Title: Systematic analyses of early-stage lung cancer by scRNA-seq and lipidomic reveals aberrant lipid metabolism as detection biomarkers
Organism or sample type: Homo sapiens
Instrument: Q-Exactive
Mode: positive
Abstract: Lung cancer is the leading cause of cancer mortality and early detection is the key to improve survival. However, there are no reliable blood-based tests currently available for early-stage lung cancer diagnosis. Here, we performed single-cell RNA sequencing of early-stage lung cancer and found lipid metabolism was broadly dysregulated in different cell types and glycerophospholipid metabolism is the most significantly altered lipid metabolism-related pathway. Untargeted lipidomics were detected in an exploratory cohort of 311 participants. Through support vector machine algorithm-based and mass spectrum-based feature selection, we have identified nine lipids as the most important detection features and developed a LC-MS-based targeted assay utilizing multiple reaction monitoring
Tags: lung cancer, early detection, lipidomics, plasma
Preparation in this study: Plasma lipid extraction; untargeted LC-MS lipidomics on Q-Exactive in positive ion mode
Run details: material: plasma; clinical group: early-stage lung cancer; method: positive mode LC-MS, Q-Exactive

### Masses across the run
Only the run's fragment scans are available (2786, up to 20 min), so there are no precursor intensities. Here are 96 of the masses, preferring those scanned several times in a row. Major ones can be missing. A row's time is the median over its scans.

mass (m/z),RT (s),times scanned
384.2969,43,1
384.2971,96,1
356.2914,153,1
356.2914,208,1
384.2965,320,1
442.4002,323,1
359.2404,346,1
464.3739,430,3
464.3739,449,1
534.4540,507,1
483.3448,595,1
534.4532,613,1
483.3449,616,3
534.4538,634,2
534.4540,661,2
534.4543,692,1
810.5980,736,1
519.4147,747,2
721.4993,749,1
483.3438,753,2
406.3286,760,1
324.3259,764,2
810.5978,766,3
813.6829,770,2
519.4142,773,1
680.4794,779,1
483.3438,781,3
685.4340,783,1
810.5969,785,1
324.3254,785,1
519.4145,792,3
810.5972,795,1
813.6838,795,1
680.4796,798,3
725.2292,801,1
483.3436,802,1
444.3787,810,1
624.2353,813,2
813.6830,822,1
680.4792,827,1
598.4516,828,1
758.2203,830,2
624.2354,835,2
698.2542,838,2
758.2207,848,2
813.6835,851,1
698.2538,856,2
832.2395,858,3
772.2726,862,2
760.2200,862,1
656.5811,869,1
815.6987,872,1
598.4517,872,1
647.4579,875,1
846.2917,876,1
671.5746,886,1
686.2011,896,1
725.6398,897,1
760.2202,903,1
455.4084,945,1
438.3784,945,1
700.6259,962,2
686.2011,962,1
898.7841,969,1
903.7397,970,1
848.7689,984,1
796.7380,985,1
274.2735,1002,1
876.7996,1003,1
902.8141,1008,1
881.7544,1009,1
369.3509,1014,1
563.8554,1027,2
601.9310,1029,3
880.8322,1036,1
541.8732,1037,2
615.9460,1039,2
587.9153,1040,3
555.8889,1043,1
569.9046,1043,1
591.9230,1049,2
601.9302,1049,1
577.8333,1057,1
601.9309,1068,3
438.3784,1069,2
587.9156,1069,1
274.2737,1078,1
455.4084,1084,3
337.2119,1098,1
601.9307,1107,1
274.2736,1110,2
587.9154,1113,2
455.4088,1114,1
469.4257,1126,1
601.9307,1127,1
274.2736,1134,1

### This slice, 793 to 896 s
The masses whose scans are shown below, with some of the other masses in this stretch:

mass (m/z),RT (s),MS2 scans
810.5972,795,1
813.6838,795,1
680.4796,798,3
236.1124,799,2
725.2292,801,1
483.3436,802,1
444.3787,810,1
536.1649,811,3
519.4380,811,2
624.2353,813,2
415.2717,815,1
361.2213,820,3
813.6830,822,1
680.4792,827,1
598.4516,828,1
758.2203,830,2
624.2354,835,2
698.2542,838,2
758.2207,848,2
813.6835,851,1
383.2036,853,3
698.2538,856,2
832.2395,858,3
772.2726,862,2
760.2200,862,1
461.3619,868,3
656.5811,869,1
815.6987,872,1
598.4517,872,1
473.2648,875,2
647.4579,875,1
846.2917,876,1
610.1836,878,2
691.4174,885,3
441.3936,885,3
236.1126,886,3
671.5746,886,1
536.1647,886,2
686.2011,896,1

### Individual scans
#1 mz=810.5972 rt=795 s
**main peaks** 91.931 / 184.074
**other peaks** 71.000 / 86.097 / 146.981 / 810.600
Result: Likely formula C46H84NO8P ([M+H]+, ion C46H85NO8P+). Estimated probability 0.81. Class: Glycerophospholipids.
Peaks:
  810.600 C46H85NO8P+ precursor
  184.074 C5H15NO4P+
  86.097 C5H12N+

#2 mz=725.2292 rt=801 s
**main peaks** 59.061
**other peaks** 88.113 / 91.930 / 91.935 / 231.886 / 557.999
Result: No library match. No formula scored well. Small ions: 88.113 C5H14N+, 59.061 C2H7N2+.

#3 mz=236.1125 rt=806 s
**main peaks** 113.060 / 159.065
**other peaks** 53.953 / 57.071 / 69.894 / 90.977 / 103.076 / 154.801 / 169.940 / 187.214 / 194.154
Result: Likely triacetin, CC(=O)OCC(COC(C)=O)OC(C)=O or a close isomer (C9H14O6, [M+NH4]+). Estimated probability 0.80.
Peaks:
  159.065 C7H11O4+ loss of C2H7NO2
  113.060 C6H9O2+
  103.076 C5H11O2+
  57.071 C4H9+
Candidates for C9H14O6 [M+NH4]+, with the chance of each:
  triacetin, CC(=O)OCC(COC(C)=O)OC(C)=O, p=40%
  1,1-diacetyloxypropan-2-yl acetate, CC(=O)OC(C)C(OC(C)=O)OC(C)=O, p=4%
  not listed, p=56%

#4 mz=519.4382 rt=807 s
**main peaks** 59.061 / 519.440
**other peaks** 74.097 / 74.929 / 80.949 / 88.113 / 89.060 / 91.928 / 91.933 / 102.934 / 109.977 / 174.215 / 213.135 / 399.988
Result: Composition C31H60NaO4+; not identified further. This ion alone may not settle the call. Much of the strong signal is not assigned to this ion.

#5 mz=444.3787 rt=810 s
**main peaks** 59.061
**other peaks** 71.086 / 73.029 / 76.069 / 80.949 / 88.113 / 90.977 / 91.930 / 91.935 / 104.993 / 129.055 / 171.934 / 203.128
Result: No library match. Ranked ion formulas (unconfirmed): C24H50N3O4+ 0.43. Small ions: 73.029 C3H5O2+, 59.061 C2H7N2+.

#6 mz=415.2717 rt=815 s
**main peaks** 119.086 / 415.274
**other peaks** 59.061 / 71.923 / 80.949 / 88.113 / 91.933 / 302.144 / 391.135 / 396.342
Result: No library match. No formula scored well. Small ions: 119.086 C9H11+, 88.113 C5H14N+, 59.061 C2H7N2+.

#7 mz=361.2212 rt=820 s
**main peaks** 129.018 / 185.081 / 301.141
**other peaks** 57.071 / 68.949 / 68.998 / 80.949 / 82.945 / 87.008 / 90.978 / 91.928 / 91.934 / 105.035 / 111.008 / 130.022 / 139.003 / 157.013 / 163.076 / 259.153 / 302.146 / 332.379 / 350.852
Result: Likely Tributyl citrate, CCCCOC(=O)CC(O)(CC(=O)OCCCC)C(=O)OCCCC (C18H32O7, [M+H]+). Estimated probability 0.86. Class: Carboxylic acids and derivatives.
Peaks:
  259.153 C13H23O5+
  185.081 C9H13O4+
  157.013 C6H5O5+
  129.018 C5H5O4+
  111.008 C5H3O3+
Candidates for C18H32O7 [M+H]+, with the chance of each:
  Tributyl citrate, CCCCOC(=O)CC(O)(CC(=O)OCCCC)C(=O)OCCCC, p=86%
  tris(2-methylpropyl) 2-hydroxypropane-1,2,3-tricarboxylate, CC(C)COC(=O)CC(O)(CC(=O)OCC(C)C)C(=O)OCC(C)C, p=4%
  not listed, p=10%

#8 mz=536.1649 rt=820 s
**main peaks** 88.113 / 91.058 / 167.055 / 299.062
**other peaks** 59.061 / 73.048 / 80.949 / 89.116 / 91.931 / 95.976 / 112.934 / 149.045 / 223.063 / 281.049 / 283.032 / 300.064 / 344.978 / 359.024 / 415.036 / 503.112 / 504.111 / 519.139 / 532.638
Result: Reads as siloxane background ion. Estimated probability 0.95.

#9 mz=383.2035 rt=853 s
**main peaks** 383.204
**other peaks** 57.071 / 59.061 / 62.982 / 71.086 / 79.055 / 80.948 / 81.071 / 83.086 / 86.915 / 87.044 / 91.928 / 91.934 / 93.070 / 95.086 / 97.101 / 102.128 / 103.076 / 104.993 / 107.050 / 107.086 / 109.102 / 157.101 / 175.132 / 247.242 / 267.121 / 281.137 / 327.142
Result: Likely Tributyl citrate, CCCCOC(=O)CC(O)(CC(=O)OCCCC)C(=O)OCCCC (C18H32O7, [M+Na]+). Estimated probability 0.77.
Peaks:
  383.204 C18H32NaO7+ precursor
  327.142 C14H24NaO7+ loss of C4H8
  267.121 C12H20NaO5+
  175.132 C9H19O3+
  157.101 C12H13+
  109.102 C8H13+
  107.086 C8H11+
  107.050 C7H7O+
  103.076 C5H11O2+ (*C(=O)OCCCC)
  97.101 C7H13+
  95.086 C7H11+
  93.070 C7H9+
  87.044 C4H7O2+
  83.086 C6H11+
  81.071 C6H9+
  79.055 C6H7+
  71.086 C5H11+
  57.071 C4H9+ (*CCCC)
Candidates for C18H32O7 [M+Na]+, with the chance of each:
  Tributyl citrate, CCCCOC(=O)CC(O)(CC(=O)OCCCC)C(=O)OCCCC, p=77%
  not listed, p=23%

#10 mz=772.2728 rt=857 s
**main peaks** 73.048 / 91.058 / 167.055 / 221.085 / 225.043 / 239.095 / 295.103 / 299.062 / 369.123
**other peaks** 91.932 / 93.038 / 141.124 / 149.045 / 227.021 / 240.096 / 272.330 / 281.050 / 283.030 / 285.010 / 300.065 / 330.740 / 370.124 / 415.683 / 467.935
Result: Reads as siloxane background ion. Estimated probability 0.95.

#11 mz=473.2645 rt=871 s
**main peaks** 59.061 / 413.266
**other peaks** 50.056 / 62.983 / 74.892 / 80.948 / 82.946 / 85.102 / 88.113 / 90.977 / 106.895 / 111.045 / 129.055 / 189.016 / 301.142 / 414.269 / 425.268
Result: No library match. Ranked ion formulas (unconfirmed): C26H37N2O6+ 0.18. Small ions: 88.113 C5H14N+, 59.061 C2H7N2+.

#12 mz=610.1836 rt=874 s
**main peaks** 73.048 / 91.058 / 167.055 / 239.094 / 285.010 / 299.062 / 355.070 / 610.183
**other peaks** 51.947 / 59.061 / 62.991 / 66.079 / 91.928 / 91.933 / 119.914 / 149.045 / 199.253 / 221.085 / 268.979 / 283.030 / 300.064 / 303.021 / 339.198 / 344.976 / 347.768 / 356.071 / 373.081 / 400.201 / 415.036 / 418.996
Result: Reads as siloxane background ion. Estimated probability 0.95.

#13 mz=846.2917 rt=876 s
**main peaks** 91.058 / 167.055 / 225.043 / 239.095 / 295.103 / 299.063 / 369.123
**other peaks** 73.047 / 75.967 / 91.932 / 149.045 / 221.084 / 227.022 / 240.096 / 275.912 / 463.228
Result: Reads as siloxane background ion. Estimated probability 0.95.

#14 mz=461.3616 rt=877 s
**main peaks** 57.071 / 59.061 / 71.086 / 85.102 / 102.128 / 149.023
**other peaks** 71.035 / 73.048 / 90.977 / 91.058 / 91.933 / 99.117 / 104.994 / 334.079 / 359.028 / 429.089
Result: Likely formula C29H48O4 ([M+H]+, ion C29H49O4+). A better scan would help confirm this. Estimated probability 0.81.
Peaks:
  149.023 C8H5O3+
  99.117 C7H15+
  85.102 C6H13+
  71.086 C5H11+
  57.071 C4H9+

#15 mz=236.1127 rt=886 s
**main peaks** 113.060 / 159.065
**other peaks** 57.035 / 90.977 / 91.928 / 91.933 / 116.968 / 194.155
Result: Likely triacetin, CC(=O)OCC(COC(C)=O)OC(C)=O or a close isomer (C9H14O6, [M+NH4]+). Estimated probability 0.80.
Peaks:
  159.065 C7H11O4+ loss of C2H7NO2
  113.060 C6H9O2+
Candidates for C9H14O6 [M+NH4]+, with the chance of each:
  triacetin, CC(=O)OCC(COC(C)=O)OC(C)=O, p=40%
  1,1-diacetyloxypropan-2-yl acetate, CC(=O)OC(C)C(OC(C)=O)OC(C)=O, p=4%
  not listed, p=56%

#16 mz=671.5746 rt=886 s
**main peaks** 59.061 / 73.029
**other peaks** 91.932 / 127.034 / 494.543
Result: Tentative composition C42H80KO3+. This ion alone may not settle the call. Much of the strong signal is not assigned to this ion.

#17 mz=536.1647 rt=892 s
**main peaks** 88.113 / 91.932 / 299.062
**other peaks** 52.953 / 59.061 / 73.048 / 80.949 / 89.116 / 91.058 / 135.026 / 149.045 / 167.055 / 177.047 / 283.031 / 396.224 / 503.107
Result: Reads as siloxane background ion. Estimated probability 0.95.

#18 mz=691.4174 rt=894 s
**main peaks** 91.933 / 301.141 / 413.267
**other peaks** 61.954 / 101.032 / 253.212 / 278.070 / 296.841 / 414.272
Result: Likely formula C40H60O8 ([M+Na]+, ion C40H60NaO8+). Estimated probability 0.81.
Peaks:
  253.212 C14H30NaO2+

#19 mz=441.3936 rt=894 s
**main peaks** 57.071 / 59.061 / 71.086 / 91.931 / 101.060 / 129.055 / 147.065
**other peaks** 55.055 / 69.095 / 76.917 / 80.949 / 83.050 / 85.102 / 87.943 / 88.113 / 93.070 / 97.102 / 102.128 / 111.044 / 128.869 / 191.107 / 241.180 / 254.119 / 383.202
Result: Likely formula C27H52O4 ([M+H]+, ion C27H53O4+). Estimated probability 0.89. Class: Fatty Acyls.
Peaks:
  241.180 C14H25O3+
  147.065 C6H11O4+
  129.055 C6H9O3+
  111.044 C6H7O2+
  101.060 C5H9O2+
  85.102 C6H13+
  83.050 C5H7O+
  71.086 C5H11+
  57.071 C4H9+
Candidates for C27H52O4 [M+H]+, with the chance of each:
  CCCCCCCCCCCCCOC(=O)CCCCC(=O)OCCCCCCCC (in silico), p=14%
  not listed, p=86%

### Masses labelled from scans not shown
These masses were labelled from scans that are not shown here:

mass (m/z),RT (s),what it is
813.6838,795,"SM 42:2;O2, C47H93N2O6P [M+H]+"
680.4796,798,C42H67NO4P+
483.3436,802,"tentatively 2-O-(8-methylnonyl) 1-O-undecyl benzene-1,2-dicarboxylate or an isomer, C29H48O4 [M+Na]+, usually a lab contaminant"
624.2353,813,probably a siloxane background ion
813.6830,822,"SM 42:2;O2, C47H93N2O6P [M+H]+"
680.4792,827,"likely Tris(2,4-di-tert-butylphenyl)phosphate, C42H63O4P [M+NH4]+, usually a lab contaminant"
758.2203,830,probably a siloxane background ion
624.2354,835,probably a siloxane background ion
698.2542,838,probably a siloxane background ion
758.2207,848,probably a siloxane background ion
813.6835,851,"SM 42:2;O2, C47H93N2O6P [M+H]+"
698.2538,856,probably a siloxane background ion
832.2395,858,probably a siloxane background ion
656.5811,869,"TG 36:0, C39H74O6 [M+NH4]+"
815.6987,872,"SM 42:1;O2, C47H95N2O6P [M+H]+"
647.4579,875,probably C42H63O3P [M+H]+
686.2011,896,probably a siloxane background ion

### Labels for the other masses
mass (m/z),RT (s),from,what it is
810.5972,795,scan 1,probably C46H84NO8P [M+H]+
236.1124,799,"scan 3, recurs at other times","likely triacetin or an isomer, C9H14O6 [M+NH4]+ (perhaps background, or a peak's tail)"
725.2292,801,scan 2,unlabelled
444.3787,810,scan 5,unlabelled
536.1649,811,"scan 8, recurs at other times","probably a siloxane background ion (perhaps background, or a peak's tail)"
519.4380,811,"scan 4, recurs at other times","probably C31H60NaO4+ (the spectrum may be mixed) (perhaps background, or a peak's tail)"
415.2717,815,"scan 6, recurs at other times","unlabelled (perhaps background, or a peak's tail)"
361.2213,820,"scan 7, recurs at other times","likely Tributyl citrate, C18H32O7 [M+H]+, usually a lab contaminant (perhaps background, or a peak's tail)"
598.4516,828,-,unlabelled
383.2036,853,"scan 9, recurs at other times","likely Tributyl citrate, C18H32O7 [M+Na]+, usually a lab contaminant (perhaps background, or a peak's tail)"
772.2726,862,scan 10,probably a siloxane background ion
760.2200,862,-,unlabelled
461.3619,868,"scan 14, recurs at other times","probably C29H48O4 [M+H]+ (perhaps background, or a peak's tail)"
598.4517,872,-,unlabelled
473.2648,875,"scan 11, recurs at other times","unlabelled (perhaps background, or a peak's tail)"
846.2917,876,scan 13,probably a siloxane background ion
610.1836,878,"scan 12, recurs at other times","probably a siloxane background ion (perhaps background, or a peak's tail)"
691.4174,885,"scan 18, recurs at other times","probably C40H60O8 [M+Na]+ (perhaps background, or a peak's tail)"
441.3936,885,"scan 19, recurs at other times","probably C27H52O4 [M+H]+ (perhaps background, or a peak's tail)"
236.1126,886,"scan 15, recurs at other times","likely triacetin or an isomer, C9H14O6 [M+NH4]+ (perhaps background, or a peak's tail)"
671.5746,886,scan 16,tentatively C42H80KO3+ (the spectrum may be mixed)
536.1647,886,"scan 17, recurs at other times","probably a siloxane background ion (perhaps background, or a peak's tail)"